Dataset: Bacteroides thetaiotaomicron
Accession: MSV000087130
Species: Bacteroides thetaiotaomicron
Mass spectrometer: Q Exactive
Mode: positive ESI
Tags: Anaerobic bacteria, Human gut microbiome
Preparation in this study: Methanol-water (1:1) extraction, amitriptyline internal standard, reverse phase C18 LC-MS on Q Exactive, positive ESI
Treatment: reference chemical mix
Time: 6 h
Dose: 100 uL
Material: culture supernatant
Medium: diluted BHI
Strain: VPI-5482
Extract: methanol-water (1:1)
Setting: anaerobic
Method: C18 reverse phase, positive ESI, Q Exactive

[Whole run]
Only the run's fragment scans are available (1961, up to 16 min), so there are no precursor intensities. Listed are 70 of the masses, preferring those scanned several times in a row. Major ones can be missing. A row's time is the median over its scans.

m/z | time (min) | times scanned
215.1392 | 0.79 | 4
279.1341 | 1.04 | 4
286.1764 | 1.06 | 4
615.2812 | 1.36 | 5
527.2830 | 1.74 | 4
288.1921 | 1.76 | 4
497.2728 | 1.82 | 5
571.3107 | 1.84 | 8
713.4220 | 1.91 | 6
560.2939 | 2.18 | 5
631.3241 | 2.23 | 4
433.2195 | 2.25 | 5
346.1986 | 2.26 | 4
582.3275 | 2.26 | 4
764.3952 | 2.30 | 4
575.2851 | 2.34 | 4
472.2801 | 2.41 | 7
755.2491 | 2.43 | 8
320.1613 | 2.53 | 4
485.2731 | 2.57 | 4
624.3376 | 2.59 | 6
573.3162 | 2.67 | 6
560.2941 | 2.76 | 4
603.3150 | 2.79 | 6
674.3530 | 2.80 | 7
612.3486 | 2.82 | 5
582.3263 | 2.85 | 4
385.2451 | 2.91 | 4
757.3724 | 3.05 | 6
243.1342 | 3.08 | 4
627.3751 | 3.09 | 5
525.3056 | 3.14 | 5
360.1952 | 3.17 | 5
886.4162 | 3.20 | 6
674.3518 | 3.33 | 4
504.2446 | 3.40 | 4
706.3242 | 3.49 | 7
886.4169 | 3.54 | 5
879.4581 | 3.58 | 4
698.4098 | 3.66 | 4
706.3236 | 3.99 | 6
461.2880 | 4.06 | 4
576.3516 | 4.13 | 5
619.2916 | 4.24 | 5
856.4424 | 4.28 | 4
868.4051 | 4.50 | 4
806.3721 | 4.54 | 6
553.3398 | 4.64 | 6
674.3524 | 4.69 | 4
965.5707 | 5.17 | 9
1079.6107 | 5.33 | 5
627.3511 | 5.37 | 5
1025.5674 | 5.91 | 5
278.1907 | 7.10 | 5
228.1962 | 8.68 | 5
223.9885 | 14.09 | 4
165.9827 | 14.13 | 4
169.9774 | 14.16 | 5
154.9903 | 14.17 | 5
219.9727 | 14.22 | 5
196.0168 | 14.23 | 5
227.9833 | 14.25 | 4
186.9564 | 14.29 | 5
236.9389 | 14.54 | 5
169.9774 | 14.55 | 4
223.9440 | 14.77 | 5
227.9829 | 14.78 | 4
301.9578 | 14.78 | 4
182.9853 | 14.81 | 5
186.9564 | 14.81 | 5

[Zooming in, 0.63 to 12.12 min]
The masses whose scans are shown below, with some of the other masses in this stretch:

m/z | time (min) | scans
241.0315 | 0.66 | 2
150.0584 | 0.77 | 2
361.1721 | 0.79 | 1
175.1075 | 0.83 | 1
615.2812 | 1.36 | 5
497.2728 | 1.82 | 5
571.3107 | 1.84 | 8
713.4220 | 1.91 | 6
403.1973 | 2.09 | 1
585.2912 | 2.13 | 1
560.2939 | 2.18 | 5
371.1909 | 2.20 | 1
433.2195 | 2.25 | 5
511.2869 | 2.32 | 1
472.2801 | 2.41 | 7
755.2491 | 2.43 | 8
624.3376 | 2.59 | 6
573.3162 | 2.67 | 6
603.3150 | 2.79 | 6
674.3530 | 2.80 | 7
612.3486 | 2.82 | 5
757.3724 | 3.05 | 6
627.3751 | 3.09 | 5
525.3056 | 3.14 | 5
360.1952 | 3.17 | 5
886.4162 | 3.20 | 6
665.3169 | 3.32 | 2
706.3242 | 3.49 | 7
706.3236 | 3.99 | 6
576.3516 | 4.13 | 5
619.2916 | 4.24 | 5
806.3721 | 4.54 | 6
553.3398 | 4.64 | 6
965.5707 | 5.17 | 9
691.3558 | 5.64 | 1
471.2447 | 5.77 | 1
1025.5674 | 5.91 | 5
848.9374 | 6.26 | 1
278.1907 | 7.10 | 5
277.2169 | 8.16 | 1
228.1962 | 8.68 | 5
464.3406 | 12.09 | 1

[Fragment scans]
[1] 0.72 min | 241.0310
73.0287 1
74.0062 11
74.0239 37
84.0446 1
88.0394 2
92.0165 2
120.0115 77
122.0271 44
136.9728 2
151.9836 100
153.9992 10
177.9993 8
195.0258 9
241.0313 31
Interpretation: [M+H]+ of Cystine (C6H12N2O4S2); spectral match. OC(=O)C(N)CSSCC(N)C(=O)O. Belongs to Organic acids and derivatives / Carboxylic acids and derivatives.
Annotated peaks:
73.0287 C3H5O2+
74.0062 C2H4NS+
74.0239 C2H4NO2+
88.0394 C3H6NO2+
92.0165 C2H6NOS+
120.0115 C3H6NO2S+
122.0271 C3H8NO2S+
136.9728 C3H5O2S2+
151.9836 C3H6NO2S2+ loss of C3H7NO2
153.9992 C3H8NO2S2+ loss of C3H5NO2
177.9993 C5H8NO2S2+ loss of CH5NO2
195.0258 C5H11N2O2S2+ loss of CH2O2
241.0313 C6H13N2O4S2+ (precursor)

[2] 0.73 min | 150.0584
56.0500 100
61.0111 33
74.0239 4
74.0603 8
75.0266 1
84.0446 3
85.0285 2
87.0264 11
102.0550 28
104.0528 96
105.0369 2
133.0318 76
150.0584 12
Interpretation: C5H11NO2S, seen as [M+H]+. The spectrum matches Methionine, CSCCC(N)C(=O)O (MSI level 2). (Organic acids and derivatives / Carboxylic acids and derivatives).
Annotated peaks:
56.0500 C3H6N+ loss of C2H6O2S
61.0111 C2H5S+ loss of C3H7NO2
74.0239 C2H4NO2+ loss of C3H8S
74.0603 C3H8NO+ loss of C2H4OS
84.0446 C4H6NO+
85.0285 C4H5O2+
87.0264 C4H7S+ loss of CH5NO2
102.0550 C4H8NO2+ loss of CH4S
104.0528 C4H10NS+ loss of CH2O2
105.0369 C4H9OS+ loss of CH3NO
133.0318 C5H9O2S+ loss of NH3
150.0584 C5H12NO2S+ (precursor)

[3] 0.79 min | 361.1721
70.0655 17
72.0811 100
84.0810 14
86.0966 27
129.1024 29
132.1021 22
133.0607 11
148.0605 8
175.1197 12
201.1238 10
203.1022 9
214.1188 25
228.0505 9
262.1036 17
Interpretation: C14H25N4O7+; most likely C14H24N4O7 as [M+H]+. No structure assigned. (p = 0.99). Likely class: Polypeptides.
Structure candidates for C14H24N4O7 [M+H]+, most likely first:
Val-Asn-Glu, CC(C)C(N)C(=O)NC(CC(N)=O)C(=O)NC(CCC(=O)O)C(=O)O 0.45
Val-Glu-Asn, CC(C)C(N)C(=O)NC(CCC(=O)O)C(=O)NC(CC(N)=O)C(=O)O 0.07
none of these 0.48
Annotated peaks:
70.0655 C4H8N+
72.0811 C4H10N+
84.0810 C5H10N+
86.0966 C5H12N+
129.1024 C6H13N2O+
132.1021 C6H14NO2+
133.0607 C4H9N2O3+
148.0605 C5H10NO4+
175.1197 C6H15N4O2+
201.1238 C9H17N2O3+
203.1022 C8H15N2O4+
214.1188 C9H16N3O3+
228.0505 C9H10NO6+
262.1036 C9H16N3O6+ loss of C5H9NO

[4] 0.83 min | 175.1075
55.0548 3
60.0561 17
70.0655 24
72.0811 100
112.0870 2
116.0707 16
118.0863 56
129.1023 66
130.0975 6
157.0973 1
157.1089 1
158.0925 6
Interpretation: C7H14N2O3, seen as [M+H]+. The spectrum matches Gly-Val, N(C(=O)CN)C(C(=O)O)C(C)C (MSI level 2). (Organic acids and derivatives / Carboxylic acids and derivatives).
Annotated peaks:
55.0548 C4H7+
70.0655 C4H8N+
72.0811 C4H10N+ valine immonium
116.0707 C5H10NO2+ loss of C2H5NO
118.0863 C5H12NO2+ loss of C2H3NO
129.1023 C6H13N2O+ loss of CH2O2
157.0973 C7H13N2O2+ loss of H2O

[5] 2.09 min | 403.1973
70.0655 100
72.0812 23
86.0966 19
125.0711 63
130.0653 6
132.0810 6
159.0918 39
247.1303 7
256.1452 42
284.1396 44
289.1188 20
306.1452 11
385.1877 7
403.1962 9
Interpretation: [M+H]+ of C20H26N4O5; probably CC(O)C(NC(=O)C(Cc1c[nH]c2ccccc12)NC(=O)C1CCCN1)C(=O)O or a near isomer. (p = 0.76). Likely class: Carboxylic acids and derivatives.
Annotated peaks:
70.0655 C4H8N+
72.0812 C4H10N+
86.0966 C5H12N+
125.0711 C6H9N2O+
130.0653 C9H8N+
132.0810 C9H10N+
159.0918 C10H11N2+
256.1452 C15H18N3O+
284.1396 C16H18N3O2+
289.1188 C15H17N2O4+
306.1452 C15H20N3O4+ loss of C5H7NO
385.1877 C20H25N4O4+ loss of H2O
403.1962 C20H27N4O5+ (precursor)

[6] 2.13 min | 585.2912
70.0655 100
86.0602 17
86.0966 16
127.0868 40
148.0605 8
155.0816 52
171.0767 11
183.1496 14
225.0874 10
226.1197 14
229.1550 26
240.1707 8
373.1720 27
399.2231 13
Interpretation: Best ion formula, uncertain: C25H41N6O10+. A better scan would help confirm this. (p = 0.69).
Annotated peaks:
70.0655 C4H8N+
86.0602 C4H8NO+
86.0966 C5H12N+
127.0868 C6H11N2O+
148.0605 C5H10NO4+
155.0816 C7H11N2O2+
171.0767 C7H11N2O3+
183.1496 C10H19N2O+
225.0874 C10H13N2O4+
226.1197 C10H16N3O3+
229.1550 C11H21N2O3+
240.1707 C12H22N3O2+
373.1720 C15H25N4O7+

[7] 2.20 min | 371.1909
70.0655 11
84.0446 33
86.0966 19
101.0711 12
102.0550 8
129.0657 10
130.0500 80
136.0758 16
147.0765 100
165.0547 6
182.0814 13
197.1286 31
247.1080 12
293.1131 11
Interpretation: C16H27N4O6+; most likely C16H26N4O6 as [M+H]+. No structure assigned. (p = 0.80). Likely class: Carboxylic acids and derivatives.
Structure candidates for C16H26N4O6 [M+H]+, most likely first:
CC(C)CC(NC(=O)C1CCC(=O)N1)C(=O)NC(CCC(N)=O)C(=O)O (in silico) 0.07
CCC(C)C(NC(=O)C1CCC(=O)N1)C(=O)NC(CCC(N)=O)C(=O)O (in silico) 0.05
none of these 0.88
Annotated peaks:
70.0655 C4H8N+
84.0446 C4H6NO+
86.0966 C5H12N+
101.0711 C4H9N2O+
102.0550 C4H8NO2+
129.0657 C5H9N2O2+
130.0500 C5H8NO3+
136.0758 C8H10NO+
147.0765 C5H11N2O3+
165.0547 C9H9O3+
182.0814 C9H12NO3+
197.1286 C10H17N2O2+
247.1080 C13H15N2O3+
293.1131 C14H17N2O5+

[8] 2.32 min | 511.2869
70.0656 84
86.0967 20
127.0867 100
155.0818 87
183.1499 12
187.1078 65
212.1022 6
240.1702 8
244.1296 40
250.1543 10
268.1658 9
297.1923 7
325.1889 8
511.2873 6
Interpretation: Best ion formula, uncertain: C23H39N6O7+. (p = 0.58).
Structure candidates for C23H38N6O7 [M+H]+, most likely first:
CC(C)CC(NC(=O)C1CCCN1C(=O)CN)C(=O)NCC(=O)N1CCCC1C(=O)NC(C)C(=O)O (in silico) 0.10
none of these 0.90
Annotated peaks:
70.0656 C4H8N+
86.0967 C5H12N+
127.0867 C6H11N2O+
155.0818 C7H11N2O2+
183.1499 C10H19N2O+
187.1078 C8H15N2O3+
240.1702 C12H22N3O2+
244.1296 C10H18N3O4+
268.1658 C13H22N3O3+
297.1923 C14H25N4O3+
511.2873 C23H39N6O7+ (precursor)

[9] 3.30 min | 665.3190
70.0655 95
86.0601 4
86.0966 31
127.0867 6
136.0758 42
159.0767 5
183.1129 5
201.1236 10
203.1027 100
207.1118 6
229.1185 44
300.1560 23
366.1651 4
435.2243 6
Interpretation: Low-mass fragments fit 136.0758 C8H10NO+, 127.0867 C6H11N2O+, 86.0966 C5H12N+, 70.0655 C4H8N+. Possible markers: 136.0758 (tyrosine immonium), 86.0966 (leucine or isoleucine immonium), 70.0655 (proline immonium). Ranked ion formulas (unconfirmed): C35H45N4O9+ 0.16. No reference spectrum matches.

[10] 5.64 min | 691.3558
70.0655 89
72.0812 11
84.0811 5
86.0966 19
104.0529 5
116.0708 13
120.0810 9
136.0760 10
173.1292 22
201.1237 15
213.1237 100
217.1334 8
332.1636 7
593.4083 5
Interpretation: Low-mass fragments fit 173.1292 C8H17N2O2+, 136.0760 C8H10NO+, 120.0810 C8H10N+, 116.0708 C5H10NO2+, 86.0966 C5H12N+, 72.0812 C4H10N+, 70.0655 C4H8N+. Possible markers: 86.0966 (leucine or isoleucine immonium), 70.0655 (proline immonium). Formula: undetermined. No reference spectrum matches.

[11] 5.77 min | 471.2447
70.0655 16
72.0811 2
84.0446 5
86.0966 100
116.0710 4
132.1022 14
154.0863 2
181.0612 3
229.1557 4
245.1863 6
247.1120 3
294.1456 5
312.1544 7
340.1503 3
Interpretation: Best ion formula, uncertain: C21H35N4O8+. (p = 0.90).
Annotated peaks:
70.0655 C4H8N+
84.0446 C4H6NO+
86.0966 C5H12N+
132.1022 C6H14NO2+
229.1557 C11H21N2O3+
245.1863 C12H25N2O3+
294.1456 C14H20N3O4+

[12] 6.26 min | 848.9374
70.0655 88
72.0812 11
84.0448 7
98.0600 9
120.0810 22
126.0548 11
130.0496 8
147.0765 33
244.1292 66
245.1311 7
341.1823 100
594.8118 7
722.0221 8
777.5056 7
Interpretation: Low-mass fragments fit 147.0765 C5H11N2O3+, 130.0496 C5H8NO3+, 126.0548 C6H8NO2+, 120.0810 C8H10N+, 98.0600 C5H8NO+, 84.0448 C4H6NO+, 72.0812 C4H10N+, 70.0655 C4H8N+. Possible markers: 120.0810 (phenylalanine immonium), 70.0655 (proline immonium). Formula: undetermined. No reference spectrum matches.

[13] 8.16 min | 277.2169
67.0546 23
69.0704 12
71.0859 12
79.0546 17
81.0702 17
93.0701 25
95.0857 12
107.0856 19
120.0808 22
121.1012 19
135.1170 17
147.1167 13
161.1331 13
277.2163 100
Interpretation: Low-mass fragments fit 161.1331 C12H17+, 147.1167 C11H15+, 135.1170 C10H15+, 121.1012 C9H13+, 107.0856 C8H11+, 95.0857 C7H11+, 93.0701 C7H9+, 81.0702 C6H9+, 79.0546 C6H7+, 71.0859 C5H11+, 69.0704 C5H9+, 67.0546 C5H7+. Formula: undetermined. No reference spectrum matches.

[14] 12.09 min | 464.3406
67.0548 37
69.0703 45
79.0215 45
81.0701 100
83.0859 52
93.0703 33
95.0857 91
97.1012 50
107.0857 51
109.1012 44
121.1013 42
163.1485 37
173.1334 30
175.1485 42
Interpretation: Low-mass fragments fit 163.1485 C12H19+, 121.1013 C9H13+, 109.1012 C8H13+, 107.0857 C8H11+, 97.1012 C7H13+, 95.0857 C7H11+, 93.0703 C7H9+, 83.0859 C6H11+, 81.0701 C6H9+, 69.0703 C5H9+, 67.0548 C5H7+. Ranked ion formulas (unconfirmed): C24H50NO5S+ 0.47. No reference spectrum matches.

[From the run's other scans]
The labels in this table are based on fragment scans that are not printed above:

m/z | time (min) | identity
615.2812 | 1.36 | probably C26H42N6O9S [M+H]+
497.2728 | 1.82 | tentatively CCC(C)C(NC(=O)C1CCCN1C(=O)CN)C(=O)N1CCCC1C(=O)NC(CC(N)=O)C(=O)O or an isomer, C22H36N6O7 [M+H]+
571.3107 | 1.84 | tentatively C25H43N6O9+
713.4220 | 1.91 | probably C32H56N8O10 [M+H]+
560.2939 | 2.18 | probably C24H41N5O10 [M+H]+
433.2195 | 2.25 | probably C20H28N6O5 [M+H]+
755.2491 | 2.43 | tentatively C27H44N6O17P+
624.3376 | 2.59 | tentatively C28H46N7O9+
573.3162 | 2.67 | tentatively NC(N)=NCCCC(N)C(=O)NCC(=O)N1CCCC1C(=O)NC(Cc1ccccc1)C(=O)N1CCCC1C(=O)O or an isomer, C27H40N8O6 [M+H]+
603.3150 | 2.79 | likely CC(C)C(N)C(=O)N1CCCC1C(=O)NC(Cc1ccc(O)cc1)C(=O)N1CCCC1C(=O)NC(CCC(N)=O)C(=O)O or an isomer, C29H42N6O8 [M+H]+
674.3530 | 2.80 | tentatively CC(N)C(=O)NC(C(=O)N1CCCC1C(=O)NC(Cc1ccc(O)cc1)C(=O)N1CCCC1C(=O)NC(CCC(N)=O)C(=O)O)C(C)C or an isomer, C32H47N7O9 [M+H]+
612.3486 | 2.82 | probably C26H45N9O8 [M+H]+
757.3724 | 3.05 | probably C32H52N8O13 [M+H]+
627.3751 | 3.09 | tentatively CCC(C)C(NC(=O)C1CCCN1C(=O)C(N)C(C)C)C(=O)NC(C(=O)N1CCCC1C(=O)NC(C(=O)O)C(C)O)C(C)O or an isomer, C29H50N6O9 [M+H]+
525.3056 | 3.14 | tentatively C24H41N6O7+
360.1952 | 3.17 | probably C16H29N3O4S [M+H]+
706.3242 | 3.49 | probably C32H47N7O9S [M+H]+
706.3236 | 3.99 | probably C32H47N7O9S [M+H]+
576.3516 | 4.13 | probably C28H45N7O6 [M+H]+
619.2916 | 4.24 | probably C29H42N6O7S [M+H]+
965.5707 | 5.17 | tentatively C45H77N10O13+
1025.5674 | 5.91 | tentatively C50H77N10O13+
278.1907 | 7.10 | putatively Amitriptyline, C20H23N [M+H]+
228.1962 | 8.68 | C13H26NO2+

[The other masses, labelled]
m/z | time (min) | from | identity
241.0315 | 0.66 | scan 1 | putatively Cystine, C6H12N2O4S2 [M+H]+
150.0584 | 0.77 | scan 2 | putatively Methionine, C5H11NO2S [M+H]+
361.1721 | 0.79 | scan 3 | probably C14H24N4O7 [M+H]+
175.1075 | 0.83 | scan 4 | putatively Gly-Val, C7H14N2O3 [M+H]+
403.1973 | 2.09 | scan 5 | likely CC(O)C(NC(=O)C(Cc1c[nH]c2ccccc12)NC(=O)C1CCCN1)C(=O)O or an isomer, C20H26N4O5 [M+H]+
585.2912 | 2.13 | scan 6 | tentatively C25H41N6O10+
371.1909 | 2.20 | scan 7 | probably C16H26N4O6 [M+H]+
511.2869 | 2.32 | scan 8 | tentatively C23H39N6O7+
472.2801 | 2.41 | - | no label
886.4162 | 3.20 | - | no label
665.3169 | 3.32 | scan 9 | no label
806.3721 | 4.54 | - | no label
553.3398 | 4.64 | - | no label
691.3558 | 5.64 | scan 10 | no label
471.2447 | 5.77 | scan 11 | tentatively C21H35N4O8+
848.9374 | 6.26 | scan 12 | no label
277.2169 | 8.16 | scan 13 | no label
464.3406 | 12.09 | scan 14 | no label